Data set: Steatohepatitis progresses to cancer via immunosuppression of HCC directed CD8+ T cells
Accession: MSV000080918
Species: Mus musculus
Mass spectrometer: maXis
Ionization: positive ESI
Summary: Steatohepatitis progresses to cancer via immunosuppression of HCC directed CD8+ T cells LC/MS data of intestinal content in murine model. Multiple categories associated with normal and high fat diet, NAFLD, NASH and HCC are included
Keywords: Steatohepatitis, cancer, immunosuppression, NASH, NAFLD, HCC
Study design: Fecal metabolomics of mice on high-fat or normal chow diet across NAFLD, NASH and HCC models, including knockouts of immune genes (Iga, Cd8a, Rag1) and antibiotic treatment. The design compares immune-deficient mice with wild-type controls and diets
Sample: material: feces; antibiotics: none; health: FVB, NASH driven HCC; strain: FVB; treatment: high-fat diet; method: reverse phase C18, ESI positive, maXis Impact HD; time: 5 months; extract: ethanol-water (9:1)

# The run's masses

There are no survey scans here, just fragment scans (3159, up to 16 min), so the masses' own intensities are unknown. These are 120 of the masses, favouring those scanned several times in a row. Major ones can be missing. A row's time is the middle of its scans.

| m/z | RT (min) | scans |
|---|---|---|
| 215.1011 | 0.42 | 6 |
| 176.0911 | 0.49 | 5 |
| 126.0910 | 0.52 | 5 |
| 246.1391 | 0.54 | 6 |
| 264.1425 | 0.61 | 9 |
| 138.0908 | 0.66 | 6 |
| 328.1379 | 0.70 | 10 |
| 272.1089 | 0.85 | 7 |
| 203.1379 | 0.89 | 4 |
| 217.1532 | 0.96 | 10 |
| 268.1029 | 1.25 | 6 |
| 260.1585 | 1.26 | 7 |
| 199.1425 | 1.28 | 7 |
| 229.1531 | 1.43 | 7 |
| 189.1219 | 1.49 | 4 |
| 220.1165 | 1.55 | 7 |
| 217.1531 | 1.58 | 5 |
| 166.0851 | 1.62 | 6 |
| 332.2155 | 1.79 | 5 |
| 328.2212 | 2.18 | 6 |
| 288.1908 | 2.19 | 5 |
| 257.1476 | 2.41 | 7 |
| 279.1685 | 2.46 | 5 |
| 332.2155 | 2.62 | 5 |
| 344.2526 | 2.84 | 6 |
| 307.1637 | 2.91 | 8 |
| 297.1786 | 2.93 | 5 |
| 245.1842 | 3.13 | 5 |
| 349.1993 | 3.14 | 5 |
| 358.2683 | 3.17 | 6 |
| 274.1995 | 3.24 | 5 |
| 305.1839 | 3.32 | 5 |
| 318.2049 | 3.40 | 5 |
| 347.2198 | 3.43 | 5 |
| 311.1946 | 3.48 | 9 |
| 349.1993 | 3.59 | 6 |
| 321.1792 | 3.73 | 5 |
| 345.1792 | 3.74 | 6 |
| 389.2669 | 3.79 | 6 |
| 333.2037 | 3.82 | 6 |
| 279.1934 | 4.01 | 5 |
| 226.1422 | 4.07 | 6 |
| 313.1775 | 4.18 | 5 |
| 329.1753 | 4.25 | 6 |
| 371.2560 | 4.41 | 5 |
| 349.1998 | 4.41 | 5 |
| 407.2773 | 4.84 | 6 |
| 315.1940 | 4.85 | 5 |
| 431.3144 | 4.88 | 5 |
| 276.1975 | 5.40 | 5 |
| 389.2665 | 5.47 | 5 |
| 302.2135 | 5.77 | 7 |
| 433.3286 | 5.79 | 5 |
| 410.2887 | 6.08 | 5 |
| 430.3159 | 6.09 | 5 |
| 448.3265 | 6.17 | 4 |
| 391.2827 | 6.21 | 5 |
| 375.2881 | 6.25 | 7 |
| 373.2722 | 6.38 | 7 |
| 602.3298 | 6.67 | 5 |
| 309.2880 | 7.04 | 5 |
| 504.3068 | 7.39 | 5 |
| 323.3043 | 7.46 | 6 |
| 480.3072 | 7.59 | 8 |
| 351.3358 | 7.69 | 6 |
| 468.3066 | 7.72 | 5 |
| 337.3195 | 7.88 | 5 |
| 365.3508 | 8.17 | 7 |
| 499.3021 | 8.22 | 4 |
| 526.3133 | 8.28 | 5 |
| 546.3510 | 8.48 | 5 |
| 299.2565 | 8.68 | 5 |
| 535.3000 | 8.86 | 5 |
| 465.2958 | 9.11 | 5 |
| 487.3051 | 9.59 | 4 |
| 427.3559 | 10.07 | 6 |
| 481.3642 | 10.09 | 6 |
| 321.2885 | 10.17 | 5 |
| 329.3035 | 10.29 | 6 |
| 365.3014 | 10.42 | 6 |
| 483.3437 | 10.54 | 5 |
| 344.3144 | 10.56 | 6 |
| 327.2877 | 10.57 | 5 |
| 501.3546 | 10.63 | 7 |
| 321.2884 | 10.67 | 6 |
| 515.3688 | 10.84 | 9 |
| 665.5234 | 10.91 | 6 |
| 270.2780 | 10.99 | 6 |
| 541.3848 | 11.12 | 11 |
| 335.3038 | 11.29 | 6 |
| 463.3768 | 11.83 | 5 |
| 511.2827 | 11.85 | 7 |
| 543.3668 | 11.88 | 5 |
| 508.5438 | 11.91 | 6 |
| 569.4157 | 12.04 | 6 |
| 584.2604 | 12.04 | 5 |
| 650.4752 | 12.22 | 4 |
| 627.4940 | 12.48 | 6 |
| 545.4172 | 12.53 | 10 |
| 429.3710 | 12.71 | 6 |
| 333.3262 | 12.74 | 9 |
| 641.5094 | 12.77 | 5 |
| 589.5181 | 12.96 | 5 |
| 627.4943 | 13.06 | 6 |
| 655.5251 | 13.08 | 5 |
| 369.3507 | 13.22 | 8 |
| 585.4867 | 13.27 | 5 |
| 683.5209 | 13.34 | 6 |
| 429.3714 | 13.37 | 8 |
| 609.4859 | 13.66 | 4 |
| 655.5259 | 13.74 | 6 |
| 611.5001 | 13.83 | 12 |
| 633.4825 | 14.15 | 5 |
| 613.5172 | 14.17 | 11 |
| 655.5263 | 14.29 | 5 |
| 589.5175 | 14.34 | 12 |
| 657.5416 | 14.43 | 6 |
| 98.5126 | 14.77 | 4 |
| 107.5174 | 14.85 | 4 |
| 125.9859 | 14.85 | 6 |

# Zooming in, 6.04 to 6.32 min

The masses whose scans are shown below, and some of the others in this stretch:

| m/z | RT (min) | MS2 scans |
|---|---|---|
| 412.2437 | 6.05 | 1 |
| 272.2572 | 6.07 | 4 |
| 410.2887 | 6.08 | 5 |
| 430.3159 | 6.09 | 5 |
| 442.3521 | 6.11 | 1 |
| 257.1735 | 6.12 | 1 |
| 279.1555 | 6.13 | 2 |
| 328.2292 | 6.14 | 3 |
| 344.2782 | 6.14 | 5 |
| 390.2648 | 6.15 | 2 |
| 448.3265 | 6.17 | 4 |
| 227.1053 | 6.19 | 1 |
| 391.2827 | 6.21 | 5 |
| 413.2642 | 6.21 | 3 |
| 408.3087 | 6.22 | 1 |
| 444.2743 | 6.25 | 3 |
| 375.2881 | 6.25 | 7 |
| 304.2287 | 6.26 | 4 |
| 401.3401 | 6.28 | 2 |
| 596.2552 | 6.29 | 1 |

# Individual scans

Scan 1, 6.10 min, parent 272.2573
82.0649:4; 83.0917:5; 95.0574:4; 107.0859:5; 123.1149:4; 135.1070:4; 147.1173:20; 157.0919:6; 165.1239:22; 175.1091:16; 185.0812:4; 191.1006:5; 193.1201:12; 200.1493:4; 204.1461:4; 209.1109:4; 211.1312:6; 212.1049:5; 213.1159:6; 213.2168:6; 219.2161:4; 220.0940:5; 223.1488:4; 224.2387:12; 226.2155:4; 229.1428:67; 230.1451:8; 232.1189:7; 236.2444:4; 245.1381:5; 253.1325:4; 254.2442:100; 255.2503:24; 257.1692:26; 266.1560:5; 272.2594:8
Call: Ion formula C16H34NO2+; adduct and structure open. Some main peaks are unassigned, so the spectrum may be mixed.

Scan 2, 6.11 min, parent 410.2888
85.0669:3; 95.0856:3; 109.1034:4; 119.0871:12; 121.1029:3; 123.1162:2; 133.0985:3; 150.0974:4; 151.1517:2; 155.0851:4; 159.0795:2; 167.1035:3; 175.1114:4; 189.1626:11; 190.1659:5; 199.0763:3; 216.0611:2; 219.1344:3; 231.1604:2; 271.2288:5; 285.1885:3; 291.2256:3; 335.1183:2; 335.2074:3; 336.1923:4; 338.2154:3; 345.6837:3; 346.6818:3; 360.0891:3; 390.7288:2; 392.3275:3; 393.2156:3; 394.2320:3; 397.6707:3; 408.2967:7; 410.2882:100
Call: Ion formula probably C23H40NO5+. This scan alone may not settle the call.

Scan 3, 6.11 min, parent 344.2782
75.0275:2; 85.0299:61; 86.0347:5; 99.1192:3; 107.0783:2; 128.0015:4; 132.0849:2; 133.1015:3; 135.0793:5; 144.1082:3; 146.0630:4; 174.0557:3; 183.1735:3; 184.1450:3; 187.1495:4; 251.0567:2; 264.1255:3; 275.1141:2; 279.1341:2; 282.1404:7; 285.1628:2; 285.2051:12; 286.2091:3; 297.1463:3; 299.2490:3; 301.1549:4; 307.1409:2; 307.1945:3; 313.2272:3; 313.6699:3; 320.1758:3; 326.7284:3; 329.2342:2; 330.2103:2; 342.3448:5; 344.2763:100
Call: Ion formula C19H38NO4+; adduct and structure open.

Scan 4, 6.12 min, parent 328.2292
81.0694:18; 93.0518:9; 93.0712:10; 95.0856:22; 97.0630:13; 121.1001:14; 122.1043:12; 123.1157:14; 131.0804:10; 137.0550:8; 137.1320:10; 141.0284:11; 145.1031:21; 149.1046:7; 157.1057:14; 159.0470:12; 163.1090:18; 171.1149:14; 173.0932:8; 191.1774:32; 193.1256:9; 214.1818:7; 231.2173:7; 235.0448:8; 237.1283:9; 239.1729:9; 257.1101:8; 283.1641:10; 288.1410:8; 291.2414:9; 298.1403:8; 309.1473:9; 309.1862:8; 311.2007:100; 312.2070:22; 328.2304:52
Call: Ion formula probably C18H34NO2S+. This scan alone may not settle the call.
Peak assignments: m/z 328.2304 C18H34NO2S+ (precursor) | m/z 311.2007 C18H31O2S+ (loss of NH3) | m/z 193.1256 C9H21O2S+ | m/z 191.1774 C14H23+ | m/z 171.1149 C13H15+ | m/z 159.0470 C7H11O2S+ | m/z 145.1031 C8H17S+ | m/z 137.1320 C10H17+ | m/z 123.1157 C9H15+ | m/z 121.1001 C9H13+ | m/z 95.0856 C7H11+ | m/z 81.0694 C6H9+

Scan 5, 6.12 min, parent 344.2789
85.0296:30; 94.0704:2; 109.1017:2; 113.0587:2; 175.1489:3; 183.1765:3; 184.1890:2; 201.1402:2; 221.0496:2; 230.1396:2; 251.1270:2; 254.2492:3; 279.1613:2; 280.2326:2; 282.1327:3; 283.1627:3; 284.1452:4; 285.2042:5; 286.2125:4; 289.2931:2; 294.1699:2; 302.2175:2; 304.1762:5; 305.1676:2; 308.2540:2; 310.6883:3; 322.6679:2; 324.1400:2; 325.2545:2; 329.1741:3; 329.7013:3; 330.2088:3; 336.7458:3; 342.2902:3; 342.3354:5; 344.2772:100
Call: Ion formula C19H38NO4+; adduct and structure open.

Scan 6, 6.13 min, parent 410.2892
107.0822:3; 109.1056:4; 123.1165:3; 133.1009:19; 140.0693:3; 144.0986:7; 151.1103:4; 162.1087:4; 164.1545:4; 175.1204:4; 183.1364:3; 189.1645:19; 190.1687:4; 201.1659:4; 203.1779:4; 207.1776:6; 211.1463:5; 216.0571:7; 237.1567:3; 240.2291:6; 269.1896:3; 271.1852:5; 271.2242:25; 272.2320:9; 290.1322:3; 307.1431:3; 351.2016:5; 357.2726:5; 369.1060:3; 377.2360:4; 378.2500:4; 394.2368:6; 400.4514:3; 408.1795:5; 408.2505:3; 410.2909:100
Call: Ion formula probably C23H40NO5+. This scan alone may not settle the call.
Peak assignments: m/z 410.2909 C23H40NO5+ (precursor) | m/z 271.2242 C16H31O3+ | m/z 211.1463 C16H19+ | m/z 203.1779 C15H23+ | m/z 189.1645 C14H21+ | m/z 183.1364 C11H19O2+ | m/z 151.1103 C10H15O+ | m/z 140.0693 C7H10NO2+ | m/z 133.1009 C10H13+ | m/z 123.1165 C9H15+

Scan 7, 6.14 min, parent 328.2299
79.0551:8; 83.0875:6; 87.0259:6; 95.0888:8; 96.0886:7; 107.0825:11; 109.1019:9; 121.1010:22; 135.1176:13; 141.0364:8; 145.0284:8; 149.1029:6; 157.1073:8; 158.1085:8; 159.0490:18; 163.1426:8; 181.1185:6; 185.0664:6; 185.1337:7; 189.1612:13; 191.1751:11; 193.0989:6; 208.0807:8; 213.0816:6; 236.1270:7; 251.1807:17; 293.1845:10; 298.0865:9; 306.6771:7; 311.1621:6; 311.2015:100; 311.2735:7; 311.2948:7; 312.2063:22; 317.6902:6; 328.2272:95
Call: Ion formula probably C18H34NO2S+. This scan alone may not settle the call.
Peak assignments: m/z 328.2272 C18H34NO2S+ (precursor) | m/z 311.2015 C18H31O2S+ (loss of NH3) | m/z 251.1807 C16H27S+ (loss of C2H7NO2) | m/z 185.1337 C11H21S+ | m/z 141.0364 C7H9OS+ | m/z 135.1176 C10H15+ | m/z 121.1010 C9H13+ | m/z 109.1019 C8H13+ | m/z 87.0259 C4H7S+ | m/z 79.0551 C6H7+

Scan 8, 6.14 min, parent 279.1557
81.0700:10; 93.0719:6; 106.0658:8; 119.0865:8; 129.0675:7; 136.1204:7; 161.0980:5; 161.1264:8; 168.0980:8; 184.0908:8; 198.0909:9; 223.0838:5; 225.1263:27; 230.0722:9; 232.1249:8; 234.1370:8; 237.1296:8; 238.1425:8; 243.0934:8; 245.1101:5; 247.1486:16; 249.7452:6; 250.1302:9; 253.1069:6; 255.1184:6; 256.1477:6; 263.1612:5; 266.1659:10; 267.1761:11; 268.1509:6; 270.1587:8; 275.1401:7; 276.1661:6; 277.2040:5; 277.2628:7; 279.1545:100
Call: Ion formula probably C14H24NaO4+. This scan alone may not settle the call.

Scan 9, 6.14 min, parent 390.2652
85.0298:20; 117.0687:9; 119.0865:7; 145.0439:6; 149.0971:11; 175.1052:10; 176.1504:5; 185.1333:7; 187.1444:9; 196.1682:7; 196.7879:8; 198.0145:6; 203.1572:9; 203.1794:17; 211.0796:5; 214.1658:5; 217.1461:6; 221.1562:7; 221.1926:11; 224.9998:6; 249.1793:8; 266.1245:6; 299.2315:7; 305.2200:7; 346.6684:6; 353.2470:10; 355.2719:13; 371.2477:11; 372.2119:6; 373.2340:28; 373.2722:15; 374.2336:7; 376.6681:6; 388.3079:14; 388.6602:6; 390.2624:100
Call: Ion formula probably C23H36NO4+. This scan alone may not settle the call.

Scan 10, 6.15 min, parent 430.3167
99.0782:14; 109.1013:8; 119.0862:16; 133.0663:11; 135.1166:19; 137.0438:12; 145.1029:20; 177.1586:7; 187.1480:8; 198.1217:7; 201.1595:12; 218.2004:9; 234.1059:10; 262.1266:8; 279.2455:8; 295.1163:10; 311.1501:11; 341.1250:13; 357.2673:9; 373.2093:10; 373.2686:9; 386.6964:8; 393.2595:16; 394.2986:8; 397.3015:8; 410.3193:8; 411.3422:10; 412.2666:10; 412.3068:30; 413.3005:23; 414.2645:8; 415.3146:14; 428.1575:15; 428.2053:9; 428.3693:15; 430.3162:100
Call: Precursor loses H2O to 412.3068, 2 H2O to 394.2986. Small ions: 135.1166 C10H15+, 119.0862 C9H11+, 109.1013 C8H13+. No confident formula. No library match.

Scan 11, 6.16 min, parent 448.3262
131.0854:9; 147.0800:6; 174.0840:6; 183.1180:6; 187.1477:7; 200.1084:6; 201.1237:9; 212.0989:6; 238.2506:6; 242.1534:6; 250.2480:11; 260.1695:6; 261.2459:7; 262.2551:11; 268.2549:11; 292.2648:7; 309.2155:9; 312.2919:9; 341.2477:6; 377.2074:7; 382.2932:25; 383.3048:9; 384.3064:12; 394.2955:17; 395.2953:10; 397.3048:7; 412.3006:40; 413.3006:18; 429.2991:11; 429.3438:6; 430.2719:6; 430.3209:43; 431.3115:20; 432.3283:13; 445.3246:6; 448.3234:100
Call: Precursor loses 3 H2O to 394.2955. Small ions: 131.0854 C10H11+. No confident formula. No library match.

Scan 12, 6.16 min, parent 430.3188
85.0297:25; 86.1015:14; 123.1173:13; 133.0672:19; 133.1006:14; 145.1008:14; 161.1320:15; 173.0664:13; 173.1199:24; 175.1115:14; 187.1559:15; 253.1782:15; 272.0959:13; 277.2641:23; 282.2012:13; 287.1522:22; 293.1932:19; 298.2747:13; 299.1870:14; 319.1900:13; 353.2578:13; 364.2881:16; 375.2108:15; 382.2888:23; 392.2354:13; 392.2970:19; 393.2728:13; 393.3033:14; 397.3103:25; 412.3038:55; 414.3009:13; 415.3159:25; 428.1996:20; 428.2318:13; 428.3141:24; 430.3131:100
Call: Small ions: 161.1320 C12H17+, 145.1008 C11H13+, 133.1006 C10H13+, 123.1173 C9H15+. No confident formula. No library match.

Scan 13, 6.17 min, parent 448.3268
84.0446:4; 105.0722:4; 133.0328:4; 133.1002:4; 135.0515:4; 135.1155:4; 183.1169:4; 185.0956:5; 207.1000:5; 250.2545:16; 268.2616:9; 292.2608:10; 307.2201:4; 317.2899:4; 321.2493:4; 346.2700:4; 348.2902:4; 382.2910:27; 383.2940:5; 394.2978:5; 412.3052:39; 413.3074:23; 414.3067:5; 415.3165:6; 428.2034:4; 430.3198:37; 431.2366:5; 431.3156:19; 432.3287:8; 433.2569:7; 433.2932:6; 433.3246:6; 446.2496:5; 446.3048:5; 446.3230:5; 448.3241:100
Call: Precursor loses 2 H2O to 412.3052, 3 H2O to 394.2978. Small ions: 84.0446 C4H6NO+. No confident formula. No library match.

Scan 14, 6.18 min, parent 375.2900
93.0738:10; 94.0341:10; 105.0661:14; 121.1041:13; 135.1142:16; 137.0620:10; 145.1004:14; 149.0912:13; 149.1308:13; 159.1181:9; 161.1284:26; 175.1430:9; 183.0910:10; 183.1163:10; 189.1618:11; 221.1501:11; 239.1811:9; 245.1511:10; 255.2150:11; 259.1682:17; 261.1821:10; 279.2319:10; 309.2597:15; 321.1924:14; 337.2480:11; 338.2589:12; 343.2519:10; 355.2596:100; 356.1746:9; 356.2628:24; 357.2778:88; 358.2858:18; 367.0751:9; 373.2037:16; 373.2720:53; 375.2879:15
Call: Ion formula probably C24H39O3+.

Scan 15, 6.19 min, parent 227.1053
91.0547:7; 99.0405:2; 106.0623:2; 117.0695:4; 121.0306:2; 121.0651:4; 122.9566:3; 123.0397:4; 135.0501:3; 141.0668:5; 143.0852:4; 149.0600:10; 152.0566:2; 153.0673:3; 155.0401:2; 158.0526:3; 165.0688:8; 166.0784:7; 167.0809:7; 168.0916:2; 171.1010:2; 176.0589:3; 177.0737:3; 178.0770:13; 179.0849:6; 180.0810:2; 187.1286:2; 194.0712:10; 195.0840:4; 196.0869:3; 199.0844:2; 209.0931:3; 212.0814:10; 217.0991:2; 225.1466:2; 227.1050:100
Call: Ion formula C15H15O2+; adduct and structure open.
Peak assignments: m/z 227.1050 C15H15O2+ (precursor) | m/z 179.0849 C14H11+ (loss of CH4O2) | m/z 165.0688 C13H9+ (loss of C2H6O2) | m/z 149.0600 C9H9O2+ (loss of C6H6) | m/z 143.0852 C11H11+ (loss of C4H4O2) | m/z 121.0651 C8H9O+ | m/z 117.0695 C9H9+ | m/z 91.0547 C7H7+

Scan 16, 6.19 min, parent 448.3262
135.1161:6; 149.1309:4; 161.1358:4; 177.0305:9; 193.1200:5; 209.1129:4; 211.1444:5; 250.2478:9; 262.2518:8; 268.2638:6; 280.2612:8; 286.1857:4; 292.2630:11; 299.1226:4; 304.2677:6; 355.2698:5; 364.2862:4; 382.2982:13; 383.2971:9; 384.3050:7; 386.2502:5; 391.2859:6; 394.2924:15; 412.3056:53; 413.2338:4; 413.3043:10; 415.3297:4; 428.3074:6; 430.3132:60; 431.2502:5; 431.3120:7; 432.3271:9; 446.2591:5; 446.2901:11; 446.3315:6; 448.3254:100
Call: Precursor loses 2 H2O to 412.3056. Small ions: 135.1161 C10H15+. No confident formula. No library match.

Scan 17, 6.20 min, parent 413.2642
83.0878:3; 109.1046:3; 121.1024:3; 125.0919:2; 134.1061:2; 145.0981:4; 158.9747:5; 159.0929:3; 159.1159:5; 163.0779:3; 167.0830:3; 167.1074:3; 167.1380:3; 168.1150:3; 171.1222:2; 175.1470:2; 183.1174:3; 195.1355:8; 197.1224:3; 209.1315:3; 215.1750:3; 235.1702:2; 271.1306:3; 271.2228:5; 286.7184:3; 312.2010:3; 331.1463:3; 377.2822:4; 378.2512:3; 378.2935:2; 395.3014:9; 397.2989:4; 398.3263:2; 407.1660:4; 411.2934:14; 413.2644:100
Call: Ion formula probably C24H38NaO4+. This scan alone may not settle the call.

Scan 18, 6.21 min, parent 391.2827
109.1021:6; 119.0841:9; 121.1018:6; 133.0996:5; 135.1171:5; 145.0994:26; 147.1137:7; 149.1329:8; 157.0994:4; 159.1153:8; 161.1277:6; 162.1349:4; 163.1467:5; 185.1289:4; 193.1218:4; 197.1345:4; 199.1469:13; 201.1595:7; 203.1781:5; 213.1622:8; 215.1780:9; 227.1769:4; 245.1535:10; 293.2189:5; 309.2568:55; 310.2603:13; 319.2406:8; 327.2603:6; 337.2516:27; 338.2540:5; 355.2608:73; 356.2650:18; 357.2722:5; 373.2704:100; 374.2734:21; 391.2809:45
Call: Tentative: 12-Ketolithocholic acid (C24H38O4, [M+H]+), CC(CCC(=O)O)C1CCC2C3CCC4CC(O)CCC4(C)C3CC(=O)C12C, or a close isomer.
Peak assignments: m/z 391.2809 C24H39O4+ (precursor) | m/z 373.2704 C24H37O3+ (loss of H2O) | m/z 355.2608 C24H35O2+ (loss of 2 H2O) | m/z 337.2516 C24H33O+ (loss of 3 H2O) | m/z 319.2406 C24H31+ | m/z 309.2568 C23H33+ | m/z 245.1535 C16H21O2+ | m/z 227.1769 C17H23+ | m/z 215.1780 C16H23+ | m/z 213.1622 C16H21+ | m/z 199.1469 C15H19+ | m/z 163.1467 C12H19+ | m/z 159.1153 C12H15+ | m/z 157.0994 C12H13+ | m/z 149.1329 C11H17+ | m/z 145.0994 C11H13+ | m/z 135.1171 C10H15+ | m/z 133.0996 C10H13+ | m/z 121.1018 C9H13+ | m/z 119.0841 C9H11+

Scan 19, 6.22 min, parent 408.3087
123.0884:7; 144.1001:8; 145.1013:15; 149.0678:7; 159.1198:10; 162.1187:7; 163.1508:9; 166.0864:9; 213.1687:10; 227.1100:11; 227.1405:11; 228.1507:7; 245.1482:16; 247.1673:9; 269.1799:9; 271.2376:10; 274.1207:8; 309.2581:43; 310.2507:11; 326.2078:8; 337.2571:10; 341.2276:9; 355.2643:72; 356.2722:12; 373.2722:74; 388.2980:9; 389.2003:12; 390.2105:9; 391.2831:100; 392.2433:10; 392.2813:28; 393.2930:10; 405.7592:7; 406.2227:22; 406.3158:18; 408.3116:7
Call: Comes out with scan 18, and together they fit one molecule, C24H38O4, as [M+H]+ there and [M+NH4]+ here. That would make the ion C24H42NO4+.
Peak assignments: m/z 408.3116 C24H42NO4+ (precursor) | m/z 392.2813 C23H38NO4+ (loss of CH4) | m/z 391.2831 C24H39O4+ (loss of NH3) | m/z 373.2722 C24H37O3+ (loss of H2O + NH3) | m/z 355.2643 C24H35O2+ (loss of 2 H2O + NH3) | m/z 310.2507 C22H32N+ | m/z 309.2581 C23H33+ | m/z 247.1673 C16H23O2+ | m/z 166.0864 C9H12NO2+ | m/z 145.1013 C11H13+

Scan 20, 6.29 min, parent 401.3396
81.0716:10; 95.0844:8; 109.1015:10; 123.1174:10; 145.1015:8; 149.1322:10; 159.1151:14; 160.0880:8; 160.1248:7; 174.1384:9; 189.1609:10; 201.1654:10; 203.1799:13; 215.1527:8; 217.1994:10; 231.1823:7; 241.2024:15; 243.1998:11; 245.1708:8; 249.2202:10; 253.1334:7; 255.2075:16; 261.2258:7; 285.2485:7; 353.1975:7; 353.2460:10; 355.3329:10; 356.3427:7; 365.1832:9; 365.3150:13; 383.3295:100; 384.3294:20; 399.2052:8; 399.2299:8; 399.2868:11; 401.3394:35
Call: Ion formula C27H45O2+; adduct and structure open. Class: Steroids and steroid derivatives.
Peak assignments: m/z 401.3394 C27H45O2+ (precursor) | m/z 383.3295 C27H43O+ (loss of H2O) | m/z 355.3329 C26H43+ (loss of CH2O2) | m/z 249.2202 C17H29O+ | m/z 203.1799 C15H23+ | m/z 159.1151 C12H15+ | m/z 149.1322 C11H17+ | m/z 145.1015 C11H13+ | m/z 123.1174 C9H15+ | m/z 109.1015 C8H13+ | m/z 95.0844 C7H11+
Chance of each structure: alfacalcidol, C=C1C(=CC=C2CCCC3(C)C2CCC3C(C)CCCC(C)C)CC(O)CC1O as [M+H]+, p=0.32 | cholesta-5,7-dien-3beta,25-diol, CC(CCCC(C)(C)O)C1CCC2C3=CC=C4CC(O)CCC4(C)C3CCC21C as [M+H]+, p=0.11 | 7alpha,25-dihydroxycholesterol, CC(CCCC(C)(C)O)C1CCC2C3C(O)C=C4CC(O)CCC4(C)C3CCC12C as [M+H-H2O]+, p=0.07 | 3beta-hydroxy-5-cholesten-26-al, CC(C=O)CCCC(C)C1CCC2C3CC=C4CC(O)CCC4(C)C3CCC12C as [M+H]+, p=0.06 | none of these, p=0.44

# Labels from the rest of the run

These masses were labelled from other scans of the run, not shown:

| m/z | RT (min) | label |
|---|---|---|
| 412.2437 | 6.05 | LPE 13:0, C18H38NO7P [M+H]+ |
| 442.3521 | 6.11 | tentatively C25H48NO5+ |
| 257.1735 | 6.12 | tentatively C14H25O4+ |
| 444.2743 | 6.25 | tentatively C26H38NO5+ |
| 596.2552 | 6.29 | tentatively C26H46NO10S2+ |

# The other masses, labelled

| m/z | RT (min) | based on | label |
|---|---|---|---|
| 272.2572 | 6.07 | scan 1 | probably C16H34NO2+ (the spectrum may be mixed) |
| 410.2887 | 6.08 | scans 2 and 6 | tentatively C23H40NO5+ |
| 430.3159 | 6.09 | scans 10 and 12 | no label |
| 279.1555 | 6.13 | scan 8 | tentatively C14H24NaO4+ |
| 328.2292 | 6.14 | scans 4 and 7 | tentatively C18H34NO2S+ |
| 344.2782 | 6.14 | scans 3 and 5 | probably C19H38NO4+ |
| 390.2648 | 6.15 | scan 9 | tentatively C23H36NO4+ |
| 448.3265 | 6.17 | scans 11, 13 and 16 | no label |
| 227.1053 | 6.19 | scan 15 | C15H15O2+ |
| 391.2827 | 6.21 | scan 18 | tentatively 12-Ketolithocholic acid or an isomer, C24H38O4 [M+H]+ |
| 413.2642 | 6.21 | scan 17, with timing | probably [M+Na]+ of the molecule that gives 391.2827 (tentatively 12-Ketolithocholic acid or an isomer) |
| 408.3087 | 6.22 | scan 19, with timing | probably [M+NH4]+ of the molecule that gives 391.2827 (tentatively 12-Ketolithocholic acid or an isomer) |
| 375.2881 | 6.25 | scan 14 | tentatively C24H39O3+ |
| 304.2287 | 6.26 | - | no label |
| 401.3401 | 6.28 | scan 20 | C27H45O2+ |

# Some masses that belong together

- At 6.21 min, 3 masses probably come from one molecule, tentatively 12-Ketolithocholic acid or an isomer (C24H38O4): 391.2827 [M+H]+, 413.2642 [M+Na]+ and 408.3087 [M+NH4]+.